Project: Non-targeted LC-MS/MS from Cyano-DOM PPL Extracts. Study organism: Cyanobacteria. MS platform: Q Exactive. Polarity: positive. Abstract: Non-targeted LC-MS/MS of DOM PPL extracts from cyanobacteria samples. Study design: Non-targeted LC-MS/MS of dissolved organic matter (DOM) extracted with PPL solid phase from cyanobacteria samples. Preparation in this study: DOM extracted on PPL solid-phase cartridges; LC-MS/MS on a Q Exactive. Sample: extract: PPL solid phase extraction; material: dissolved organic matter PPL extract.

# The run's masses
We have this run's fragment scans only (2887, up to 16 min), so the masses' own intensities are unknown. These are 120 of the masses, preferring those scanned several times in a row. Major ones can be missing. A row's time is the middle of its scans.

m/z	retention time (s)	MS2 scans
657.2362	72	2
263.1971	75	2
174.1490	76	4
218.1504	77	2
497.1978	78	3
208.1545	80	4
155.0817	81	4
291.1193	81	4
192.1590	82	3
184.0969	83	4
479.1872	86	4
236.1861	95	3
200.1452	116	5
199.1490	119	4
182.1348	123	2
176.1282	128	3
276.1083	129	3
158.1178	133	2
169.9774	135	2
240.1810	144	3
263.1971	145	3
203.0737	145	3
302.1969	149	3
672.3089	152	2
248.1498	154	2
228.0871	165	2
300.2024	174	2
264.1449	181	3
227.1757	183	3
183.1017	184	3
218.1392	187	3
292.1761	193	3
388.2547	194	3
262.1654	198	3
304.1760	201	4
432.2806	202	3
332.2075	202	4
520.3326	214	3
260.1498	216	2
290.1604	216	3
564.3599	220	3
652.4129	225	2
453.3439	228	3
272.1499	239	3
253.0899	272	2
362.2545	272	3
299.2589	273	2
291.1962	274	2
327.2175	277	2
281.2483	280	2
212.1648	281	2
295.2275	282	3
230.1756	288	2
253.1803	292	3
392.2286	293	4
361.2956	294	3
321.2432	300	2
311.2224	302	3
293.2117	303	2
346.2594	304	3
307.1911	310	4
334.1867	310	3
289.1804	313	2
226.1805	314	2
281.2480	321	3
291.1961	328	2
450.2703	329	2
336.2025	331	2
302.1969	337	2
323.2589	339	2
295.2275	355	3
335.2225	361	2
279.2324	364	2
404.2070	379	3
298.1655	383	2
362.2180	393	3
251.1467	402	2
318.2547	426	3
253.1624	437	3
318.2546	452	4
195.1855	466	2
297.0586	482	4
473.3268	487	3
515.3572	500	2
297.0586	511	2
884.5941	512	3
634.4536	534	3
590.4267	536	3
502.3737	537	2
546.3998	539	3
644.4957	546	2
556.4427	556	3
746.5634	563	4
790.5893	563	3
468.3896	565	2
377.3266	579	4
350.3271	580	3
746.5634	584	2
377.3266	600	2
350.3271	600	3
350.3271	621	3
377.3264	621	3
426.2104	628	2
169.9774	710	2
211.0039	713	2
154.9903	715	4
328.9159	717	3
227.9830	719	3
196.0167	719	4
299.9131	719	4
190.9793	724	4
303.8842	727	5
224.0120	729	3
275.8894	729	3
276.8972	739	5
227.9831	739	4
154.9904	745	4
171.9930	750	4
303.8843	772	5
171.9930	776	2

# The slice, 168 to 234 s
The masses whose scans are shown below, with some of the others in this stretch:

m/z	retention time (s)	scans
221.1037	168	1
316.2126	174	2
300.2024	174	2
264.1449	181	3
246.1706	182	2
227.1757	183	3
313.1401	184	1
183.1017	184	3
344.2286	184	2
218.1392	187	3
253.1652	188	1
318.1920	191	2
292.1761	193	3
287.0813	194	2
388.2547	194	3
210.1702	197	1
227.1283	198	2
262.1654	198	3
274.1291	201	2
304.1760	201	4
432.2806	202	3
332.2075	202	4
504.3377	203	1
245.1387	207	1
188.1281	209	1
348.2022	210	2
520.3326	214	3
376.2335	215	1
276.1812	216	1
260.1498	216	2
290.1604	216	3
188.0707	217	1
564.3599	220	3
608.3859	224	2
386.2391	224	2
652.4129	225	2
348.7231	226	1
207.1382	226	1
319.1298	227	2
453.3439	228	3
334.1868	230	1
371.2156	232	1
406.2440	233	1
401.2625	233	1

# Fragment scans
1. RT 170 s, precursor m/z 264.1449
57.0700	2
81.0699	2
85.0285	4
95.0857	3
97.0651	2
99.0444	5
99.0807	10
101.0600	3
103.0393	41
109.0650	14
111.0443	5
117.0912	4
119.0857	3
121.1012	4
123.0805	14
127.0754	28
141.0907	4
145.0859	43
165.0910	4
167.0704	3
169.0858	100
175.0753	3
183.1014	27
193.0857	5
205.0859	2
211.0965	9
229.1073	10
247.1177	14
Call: Ion formula C11H22NO6+; adduct and structure open. Confidence 0.99.
Annotated peaks: 85.0285: C4H5O2+ | 99.0444: C5H7O2+ | 99.0807: C6H11O+ | 103.0393: C4H7O3+ | 109.0650: C7H9O+ | 111.0443: C6H7O2+ | 117.0912: C6H13O2+ | 123.0805: C8H11O+ | 127.0754: C7H11O2+ | 141.0907: C8H13O2+ | 145.0859: C7H13O3+ | 169.0858: C9H13O3+ | 183.1014: C10H15O3+ | 193.0857: C11H13O3+ | 211.0965: C11H15O4+ | 229.1073: C11H17O5+ | 247.1177: C11H19O6+

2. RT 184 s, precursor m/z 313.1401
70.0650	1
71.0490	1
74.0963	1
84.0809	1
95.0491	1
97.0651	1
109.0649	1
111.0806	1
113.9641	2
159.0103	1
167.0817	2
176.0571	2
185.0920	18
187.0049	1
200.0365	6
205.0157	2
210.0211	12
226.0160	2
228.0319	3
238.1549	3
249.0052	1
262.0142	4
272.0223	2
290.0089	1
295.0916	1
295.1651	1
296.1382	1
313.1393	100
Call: Ion formula C14H21N2O6+; adduct and structure open. This scan alone may not settle the call.

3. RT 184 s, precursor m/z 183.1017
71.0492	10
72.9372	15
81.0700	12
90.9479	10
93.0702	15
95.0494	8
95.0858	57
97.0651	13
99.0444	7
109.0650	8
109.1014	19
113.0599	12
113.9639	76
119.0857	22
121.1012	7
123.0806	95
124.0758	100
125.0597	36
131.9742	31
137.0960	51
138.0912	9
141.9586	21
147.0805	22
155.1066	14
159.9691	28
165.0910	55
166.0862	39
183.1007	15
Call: Likely formula C10H14O3 ([M+H]+, ion C10H15O3+). Confidence 0.75.
Annotated peaks: 71.0492: C4H7O+ | 81.0700: C6H9+ | 93.0702: C7H9+ | 95.0494: C6H7O+ | 95.0858: C7H11+ | 97.0651: C6H9O+ | 99.0444: C5H7O2+ | 109.0650: C7H9O+ | 109.1014: C8H13+ | 113.0599: C6H9O2+ | 119.0857: C9H11+ | 121.1012: C9H13+ | 123.0806: C8H11O+ | 125.0597: C7H9O2+ | 137.0960: C9H13O+ | 147.0805: C10H11O+ | 155.1066: C9H15O2+ | 165.0910: C10H13O2+ | 183.1007: precursor

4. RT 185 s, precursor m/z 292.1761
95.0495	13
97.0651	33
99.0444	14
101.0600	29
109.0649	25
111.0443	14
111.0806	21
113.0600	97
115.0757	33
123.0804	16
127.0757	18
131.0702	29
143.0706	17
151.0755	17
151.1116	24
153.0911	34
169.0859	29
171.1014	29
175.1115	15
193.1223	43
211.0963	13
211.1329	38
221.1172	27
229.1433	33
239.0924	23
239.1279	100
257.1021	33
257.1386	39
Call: Likely formula C13H22O6 ([M+NH4]+, ion C13H26NO6+). Confidence 0.87.
Annotated peaks: 95.0495: C6H7O+ | 97.0651: C6H9O+ | 99.0444: C5H7O2+ | 101.0600: C5H9O2+ | 109.0649: C7H9O+ | 111.0443: C6H7O2+ | 111.0806: C7H11O+ | 113.0600: C6H9O2+ | 115.0757: C6H11O2+ | 123.0804: C8H11O+ | 127.0757: C7H11O2+ | 131.0702: C6H11O3+ | 143.0706: C7H11O3+ | 151.0755: C9H11O2+ | 151.1116: C10H15O+ | 153.0911: C9H13O2+ | 171.1014: C9H15O3+ | 175.1115: C12H15O+ | 193.1223: C12H17O2+ | 211.0963: C11H15O4+ | 211.1329: C12H19O3+ | 221.1172: C13H17O3+ | 229.1433: C12H21O4+ | 239.1279: C13H19O4+ | 257.1386: C13H21O5+

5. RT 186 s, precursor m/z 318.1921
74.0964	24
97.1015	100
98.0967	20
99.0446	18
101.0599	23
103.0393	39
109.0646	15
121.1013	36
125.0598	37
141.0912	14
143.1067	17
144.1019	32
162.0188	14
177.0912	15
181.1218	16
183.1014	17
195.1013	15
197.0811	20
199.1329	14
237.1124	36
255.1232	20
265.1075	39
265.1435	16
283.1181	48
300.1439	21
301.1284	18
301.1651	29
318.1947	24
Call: Best ion formula, uncertain: C15H28NO6+. Confidence 0.89.
Annotated peaks: 97.1015: C7H13+ | 99.0446: C5H7O2+ | 101.0599: C5H9O2+ | 103.0393: C4H7O3+ | 109.0646: C7H9O+ | 121.1013: C9H13+ | 125.0598: C7H9O2+ | 141.0912: C8H13O2+ | 143.1067: C8H15O2+ | 181.1218: C11H17O2+ | 183.1014: C10H15O3+ | 199.1329: C11H19O3+ | 237.1124: C13H17O4+ | 255.1232: C13H19O5+ | 265.1435: C15H21O4+ | 301.1651: C15H25O6+ | 318.1947: precursor

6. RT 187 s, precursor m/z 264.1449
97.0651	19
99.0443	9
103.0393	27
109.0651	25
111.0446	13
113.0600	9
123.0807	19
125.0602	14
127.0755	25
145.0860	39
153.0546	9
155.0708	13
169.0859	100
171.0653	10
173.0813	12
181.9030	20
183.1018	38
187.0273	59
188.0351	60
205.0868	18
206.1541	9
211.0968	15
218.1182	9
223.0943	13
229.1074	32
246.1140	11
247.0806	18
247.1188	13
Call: Best ion formula, uncertain: C11H22NO6+. Confidence 0.58.
Annotated peaks: 97.0651: C6H9O+ | 99.0443: C5H7O2+ | 103.0393: C4H7O3+ | 109.0651: C7H9O+ | 111.0446: C6H7O2+ | 113.0600: C6H9O2+ | 123.0807: C8H11O+ | 125.0602: C7H9O2+ | 127.0755: C7H11O2+ | 145.0860: C7H13O3+ | 153.0546: C8H9O3+ | 155.0708: C8H11O3+ | 169.0859: C9H13O3+ | 171.0653: C8H11O4+ | 173.0813: C8H13O4+ | 183.1018: C10H15O3+ | 211.0968: C11H15O4+ | 229.1074: C11H17O5+ | 247.1188: C11H19O6+

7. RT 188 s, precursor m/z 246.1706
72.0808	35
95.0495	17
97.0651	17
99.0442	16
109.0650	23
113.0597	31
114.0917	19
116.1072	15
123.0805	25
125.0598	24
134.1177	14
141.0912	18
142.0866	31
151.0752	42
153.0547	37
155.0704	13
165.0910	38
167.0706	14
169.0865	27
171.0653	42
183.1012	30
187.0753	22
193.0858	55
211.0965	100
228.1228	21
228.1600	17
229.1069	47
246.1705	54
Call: Best ion formula, uncertain: C12H24NO4+. Confidence 0.86.
Annotated peaks: 95.0495: C6H7O+ | 97.0651: C6H9O+ | 99.0442: C5H7O2+ | 109.0650: C7H9O+ | 113.0597: C6H9O2+ | 123.0805: C8H11O+ | 125.0598: C7H9O2+ | 141.0912: C8H13O2+ | 151.0752: C9H11O2+ | 165.0910: C10H13O2+ | 169.0865: C9H13O3+ | 183.1012: C10H15O3+ | 228.1600: C12H22NO3+ | 246.1705: precursor

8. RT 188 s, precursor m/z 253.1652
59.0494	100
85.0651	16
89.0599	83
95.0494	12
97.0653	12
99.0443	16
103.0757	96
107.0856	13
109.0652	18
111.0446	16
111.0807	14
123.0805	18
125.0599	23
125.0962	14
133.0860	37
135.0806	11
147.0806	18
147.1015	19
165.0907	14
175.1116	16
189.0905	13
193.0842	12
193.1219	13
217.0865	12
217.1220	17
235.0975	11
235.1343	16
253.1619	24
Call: Likely formula C11H24O6 ([M+H]+, ion C11H25O6+). Confidence 0.81.
Annotated peaks: 59.0494: C3H7O+ | 85.0651: C5H9O+ | 89.0599: C4H9O2+ | 95.0494: C6H7O+ | 97.0653: C6H9O+ | 99.0443: C5H7O2+ | 103.0757: C5H11O2+ | 107.0856: C8H11+ | 109.0652: C7H9O+ | 111.0446: C6H7O2+ | 111.0807: C7H11O+ | 123.0805: C8H11O+ | 125.0599: C7H9O2+ | 125.0962: C8H13O+ | 133.0860: C6H13O3+ | 135.0806: C9H11O+ | 147.1015: C7H15O3+ | 165.0907: C10H13O2+ | 253.1619: precursor
Ranked candidates for C11H24O6 [M+H]+: 2,5,8,11,14-Pentaoxahexadecan-16-ol, COCCOCCOCCOCCOCCO (21%) | COCCOCCOCOCCOCCOC (10%) | none of these (69%)

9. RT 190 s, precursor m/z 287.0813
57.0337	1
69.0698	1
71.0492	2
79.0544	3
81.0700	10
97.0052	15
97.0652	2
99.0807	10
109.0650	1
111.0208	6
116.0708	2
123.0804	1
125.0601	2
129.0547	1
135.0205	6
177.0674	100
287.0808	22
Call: Likely CCC1(COP(C)(=O)OC)COP(C)(=O)OC1 (C9H20O6P2, [M+H]+). Confidence 0.78. Class: Organooxygen compounds.
Annotated peaks: 81.0700: C6H9+ | 97.0052: CH6O3P+ | 99.0807: C6H11O+ | 111.0208: C2H8O3P+ | 135.0205: C4H8O3P+ | 177.0674: C7H14O3P+ (*CC1(CC)COP(C)(=O)OC1) | 287.0808: precursor
Ranked candidates for C9H20O6P2 [M+H]+: CCC1(COP(C)(=O)OC)COP(C)(=O)OC1 (78%) | none of these (22%)

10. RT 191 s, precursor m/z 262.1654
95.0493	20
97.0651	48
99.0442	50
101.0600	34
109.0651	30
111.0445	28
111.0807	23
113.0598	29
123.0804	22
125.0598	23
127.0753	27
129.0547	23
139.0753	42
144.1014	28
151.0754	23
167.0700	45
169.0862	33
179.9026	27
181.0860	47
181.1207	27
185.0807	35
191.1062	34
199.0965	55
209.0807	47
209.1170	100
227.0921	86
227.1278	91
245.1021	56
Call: Best ion formula, uncertain: C12H24NO5+. Confidence 0.85.
Annotated peaks: 95.0493: C6H7O+ | 97.0651: C6H9O+ | 99.0442: C5H7O2+ | 101.0600: C5H9O2+ | 109.0651: C7H9O+ | 111.0445: C6H7O2+ | 111.0807: C7H11O+ | 113.0598: C6H9O2+ | 123.0804: C8H11O+ | 125.0598: C7H9O2+ | 127.0753: C7H11O2+ | 129.0547: C6H9O3+ | 139.0753: C8H11O2+ | 151.0754: C9H11O2+ | 167.0700: C9H11O3+ | 169.0862: C9H13O3+ | 181.0860: C10H13O3+ | 185.0807: C9H13O4+ | 191.1062: C12H15O2+ | 199.0965: C10H15O4+ | 209.1170: C12H17O3+ | 227.1278: C12H19O4+

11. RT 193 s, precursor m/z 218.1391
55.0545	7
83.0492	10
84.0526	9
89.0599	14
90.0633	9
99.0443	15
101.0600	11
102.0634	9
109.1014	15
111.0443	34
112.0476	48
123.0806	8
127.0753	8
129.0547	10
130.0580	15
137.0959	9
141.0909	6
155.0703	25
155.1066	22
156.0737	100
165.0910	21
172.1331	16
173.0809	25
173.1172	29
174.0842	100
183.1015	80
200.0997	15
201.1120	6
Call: Likely formula C10H16O4 ([M+NH4]+, ion C10H20NO4+). Confidence 0.98.
Annotated peaks: 55.0545: C4H7+ | 83.0492: C5H7O+ | 89.0599: C4H9O2+ | 99.0443: C5H7O2+ | 101.0600: C5H9O2+ | 109.1014: C8H13+ | 111.0443: C6H7O2+ | 123.0806: C8H11O+ | 127.0753: C7H11O2+ | 129.0547: C6H9O3+ | 137.0959: C9H13O+ | 141.0909: C8H13O2+ | 155.0703: C8H11O3+ | 155.1066: C9H15O2+ | 165.0910: C10H13O2+ | 172.1331: C9H18NO2+ | 173.0809: C8H13O4+ | 173.1172: C9H17O3+ | 183.1015: C10H15O3+ | 201.1120: C10H17O4+

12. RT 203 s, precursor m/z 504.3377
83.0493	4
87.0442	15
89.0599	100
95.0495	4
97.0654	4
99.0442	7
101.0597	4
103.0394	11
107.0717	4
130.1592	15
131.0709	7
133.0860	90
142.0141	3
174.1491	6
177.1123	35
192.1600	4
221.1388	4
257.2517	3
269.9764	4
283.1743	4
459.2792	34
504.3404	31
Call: [M+NH4]+ of C22H46O11; best candidate, uncertain: CCOCCOCCOCCOCCOCCOCCOCCOCCOCCOCCO. Confidence 0.62. Class: Organooxygen compounds.
Annotated peaks: 83.0493: C5H7O+ | 87.0442: C4H7O2+ | 89.0599: C4H9O2+ | 99.0442: C5H7O2+ | 101.0597: C5H9O2+ | 103.0394: C4H7O3+ | 131.0709: C6H11O3+ | 133.0860: C6H13O3+ | 174.1491: C9H20NO2+ | 177.1123: C8H17O4+ | 221.1388: C10H21O5+ | 283.1743: C12H27O7+ | 459.2792: C20H43O11+ | 504.3404: precursor
Ranked candidates for C22H46O11 [M+NH4]+: CCOCCOCCOCCOCCOCCOCCOCCOCCOCCOCCO (62%) | OCCOCCOCCOCCOCCCCOCCOCCOCCOCCOCCO (3%) | none of these (35%)

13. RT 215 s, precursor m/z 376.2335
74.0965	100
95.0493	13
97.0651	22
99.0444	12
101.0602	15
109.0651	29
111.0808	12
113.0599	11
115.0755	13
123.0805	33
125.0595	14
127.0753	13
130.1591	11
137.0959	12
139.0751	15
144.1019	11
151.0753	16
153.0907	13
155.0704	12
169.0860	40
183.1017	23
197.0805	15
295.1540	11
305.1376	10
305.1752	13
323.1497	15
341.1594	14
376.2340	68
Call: Best ion formula, uncertain: C18H34NO7+. Confidence 0.76.
Annotated peaks: 95.0493: C6H7O+ | 97.0651: C6H9O+ | 99.0444: C5H7O2+ | 101.0602: C5H9O2+ | 109.0651: C7H9O+ | 111.0808: C7H11O+ | 113.0599: C6H9O2+ | 115.0755: C6H11O2+ | 123.0805: C8H11O+ | 125.0595: C7H9O2+ | 127.0753: C7H11O2+ | 137.0959: C9H13O+ | 139.0751: C8H11O2+ | 151.0753: C9H11O2+ | 153.0907: C9H13O2+ | 155.0704: C8H11O3+ | 169.0860: C9H13O3+ | 183.1017: C10H15O3+ | 197.0805: C10H13O4+ | 295.1540: C16H23O5+ | 305.1752: C18H25O4+ | 376.2340: precursor

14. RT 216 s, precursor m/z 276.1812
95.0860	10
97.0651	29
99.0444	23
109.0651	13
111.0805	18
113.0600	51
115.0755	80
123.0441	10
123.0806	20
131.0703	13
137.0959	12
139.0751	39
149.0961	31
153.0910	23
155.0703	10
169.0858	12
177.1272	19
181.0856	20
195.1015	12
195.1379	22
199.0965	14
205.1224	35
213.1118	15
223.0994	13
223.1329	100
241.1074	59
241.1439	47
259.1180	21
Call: Likely formula C13H22O5 ([M+NH4]+, ion C13H26NO5+). Confidence 0.87.
Annotated peaks: 95.0860: C7H11+ | 97.0651: C6H9O+ | 99.0444: C5H7O2+ | 109.0651: C7H9O+ | 111.0805: C7H11O+ | 113.0600: C6H9O2+ | 115.0755: C6H11O2+ | 123.0441: C7H7O2+ | 123.0806: C8H11O+ | 131.0703: C6H11O3+ | 137.0959: C9H13O+ | 139.0751: C8H11O2+ | 149.0961: C10H13O+ | 177.1272: C12H17O+ | 181.0856: C10H13O3+ | 195.1015: C11H15O3+ | 195.1379: C12H19O2+ | 199.0965: C10H15O4+ | 205.1224: C13H17O2+ | 213.1118: C11H17O4+ | 223.1329: C13H19O3+ | 241.1439: C13H21O4+

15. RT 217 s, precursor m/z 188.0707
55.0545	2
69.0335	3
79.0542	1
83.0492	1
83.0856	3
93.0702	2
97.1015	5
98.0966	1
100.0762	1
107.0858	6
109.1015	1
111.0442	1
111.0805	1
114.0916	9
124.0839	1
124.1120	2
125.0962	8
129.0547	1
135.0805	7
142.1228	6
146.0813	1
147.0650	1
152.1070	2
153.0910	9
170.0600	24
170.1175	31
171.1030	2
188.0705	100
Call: Best ion formula, uncertain: C11H10NO2+.

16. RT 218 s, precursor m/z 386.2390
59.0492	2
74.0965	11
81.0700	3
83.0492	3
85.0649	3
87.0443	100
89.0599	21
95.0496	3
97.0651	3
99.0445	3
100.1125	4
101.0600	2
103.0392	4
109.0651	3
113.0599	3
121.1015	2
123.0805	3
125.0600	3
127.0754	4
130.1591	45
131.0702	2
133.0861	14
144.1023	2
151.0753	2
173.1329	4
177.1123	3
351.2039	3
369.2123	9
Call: Best ion formula, uncertain: C16H36NO9+. Confidence 0.79.
Annotated peaks: 87.0443: C4H7O2+ | 89.0599: C4H9O2+ | 133.0861: C6H13O3+ | 173.1329: C13H17+ | 369.2123: C16H33O9+

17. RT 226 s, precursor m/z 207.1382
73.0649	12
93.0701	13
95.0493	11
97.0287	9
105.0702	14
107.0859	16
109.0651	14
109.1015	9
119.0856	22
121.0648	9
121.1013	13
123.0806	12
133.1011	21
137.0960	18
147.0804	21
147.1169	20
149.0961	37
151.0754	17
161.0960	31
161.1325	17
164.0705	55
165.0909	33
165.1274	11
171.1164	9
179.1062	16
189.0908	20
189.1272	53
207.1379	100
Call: Ion formula C13H19O2+; adduct and structure open. Confidence 1.00.
Annotated peaks: 73.0649: C4H9O+ | 93.0701: C7H9+ | 95.0493: C6H7O+ | 97.0287: C5H5O2+ | 105.0702: C8H9+ | 107.0859: C8H11+ | 109.0651: C7H9O+ | 109.1015: C8H13+ | 119.0856: C9H11+ | 121.0648: C8H9O+ | 121.1013: C9H13+ | 123.0806: C8H11O+ | 133.1011: C10H13+ | 137.0960: C9H13O+ | 147.0804: C10H11O+ | 147.1169: C11H15+ | 149.0961: C10H13O+ | 151.0754: C9H11O2+ | 161.0960: C11H13O+ | 161.1325: C12H17+ | 165.0909: C10H13O2+ | 165.1274: C11H17O+ | 171.1164: C13H15+ | 179.1062: C11H15O2+ | 189.1272: C13H17O+ | 207.1379: precursor

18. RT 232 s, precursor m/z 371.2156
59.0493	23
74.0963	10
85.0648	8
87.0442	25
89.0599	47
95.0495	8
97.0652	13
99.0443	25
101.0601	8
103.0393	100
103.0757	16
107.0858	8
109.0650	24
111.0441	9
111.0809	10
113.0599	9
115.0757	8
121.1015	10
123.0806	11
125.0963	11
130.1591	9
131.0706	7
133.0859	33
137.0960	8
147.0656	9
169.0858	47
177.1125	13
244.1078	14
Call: Low-mass fragments fit 131.0706 C6H11O3+, 130.1591 C8H20N+, 125.0963 C8H13O+, 123.0806 C8H11O+, 121.1015 C9H13+, 115.0757 C6H11O2+, 113.0599 C6H9O2+, 111.0809 C7H11O+, 111.0441 C6H7O2+, 109.0650 C7H9O+, 107.0858 C8H11+, 103.0757 C5H11O2+, 103.0393 C4H7O3+, 101.0601 C5H9O2+, 99.0443 C5H7O2+, 97.0652 C6H9O+, 95.0495 C6H7O+, 89.0599 C4H9O2+, 87.0442 C4H7O2+, 85.0648 C5H9O+, 74.0963 C4H12N+, 59.0493 C3H7O+. Commonly read as 89.0599 (polyethylene glycol unit), though other structures fit.

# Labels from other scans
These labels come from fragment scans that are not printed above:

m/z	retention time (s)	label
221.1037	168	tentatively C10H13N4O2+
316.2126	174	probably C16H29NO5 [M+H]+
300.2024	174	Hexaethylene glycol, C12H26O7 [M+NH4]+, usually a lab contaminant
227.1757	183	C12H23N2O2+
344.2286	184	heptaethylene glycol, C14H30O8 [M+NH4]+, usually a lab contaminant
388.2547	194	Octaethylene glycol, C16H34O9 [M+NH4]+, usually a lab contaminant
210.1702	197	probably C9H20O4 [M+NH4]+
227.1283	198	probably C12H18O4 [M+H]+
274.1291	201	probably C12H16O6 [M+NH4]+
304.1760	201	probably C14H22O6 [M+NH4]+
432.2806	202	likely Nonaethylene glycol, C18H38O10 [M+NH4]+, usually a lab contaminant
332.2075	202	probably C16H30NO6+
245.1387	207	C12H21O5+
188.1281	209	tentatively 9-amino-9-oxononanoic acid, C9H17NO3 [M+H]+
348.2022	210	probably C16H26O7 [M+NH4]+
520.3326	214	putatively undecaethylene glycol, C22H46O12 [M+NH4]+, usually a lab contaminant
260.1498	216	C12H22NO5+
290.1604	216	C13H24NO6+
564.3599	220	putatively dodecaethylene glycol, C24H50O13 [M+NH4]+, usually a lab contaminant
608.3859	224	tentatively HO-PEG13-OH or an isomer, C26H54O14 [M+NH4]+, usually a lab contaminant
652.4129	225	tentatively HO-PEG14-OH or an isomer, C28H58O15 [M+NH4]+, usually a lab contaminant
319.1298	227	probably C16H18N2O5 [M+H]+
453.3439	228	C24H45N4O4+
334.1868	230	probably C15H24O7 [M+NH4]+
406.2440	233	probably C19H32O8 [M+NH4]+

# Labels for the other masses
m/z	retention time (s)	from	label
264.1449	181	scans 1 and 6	C11H22NO6+
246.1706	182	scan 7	tentatively C12H24NO4+
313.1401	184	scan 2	probably C14H21N2O6+
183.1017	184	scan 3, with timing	probably [M+H-H2O]+ of the molecule that gives 218.1392 (C10H16O4)
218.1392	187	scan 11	probably C10H16O4 [M+NH4]+
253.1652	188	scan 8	probably C11H24O6 [M+H]+
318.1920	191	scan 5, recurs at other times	tentatively C15H28NO6+ (perhaps background, or a peak's tail)
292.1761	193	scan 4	probably C13H22O6 [M+NH4]+
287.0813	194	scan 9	likely CCC1(COP(C)(=O)OC)COP(C)(=O)OC1, C9H20O6P2 [M+H]+, usually a lab contaminant
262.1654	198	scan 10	tentatively C12H24NO5+
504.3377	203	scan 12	tentatively CCOCCOCCOCCOCCOCCOCCOCCOCCOCCOCCO, C22H46O11 [M+NH4]+, usually a lab contaminant
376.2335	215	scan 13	tentatively C18H34NO7+
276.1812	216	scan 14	probably C13H22O5 [M+NH4]+
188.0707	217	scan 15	tentatively C11H10NO2+
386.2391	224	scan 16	tentatively C16H36NO9+, in a PEG-type series, so probably a contaminant
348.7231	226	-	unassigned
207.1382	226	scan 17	C13H19O2+
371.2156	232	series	likely a PEG-type polymer or detergent, in a series 44.026 Da apart in neutral mass
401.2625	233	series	likely a PEG-type polymer or detergent, in a series 44.026 Da apart in neutral mass

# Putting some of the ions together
- At 187 s, 2 masses probably come from one molecule, C10H16O4: 218.1392 [M+NH4]+ and 183.1017 [M+H-H2O]+.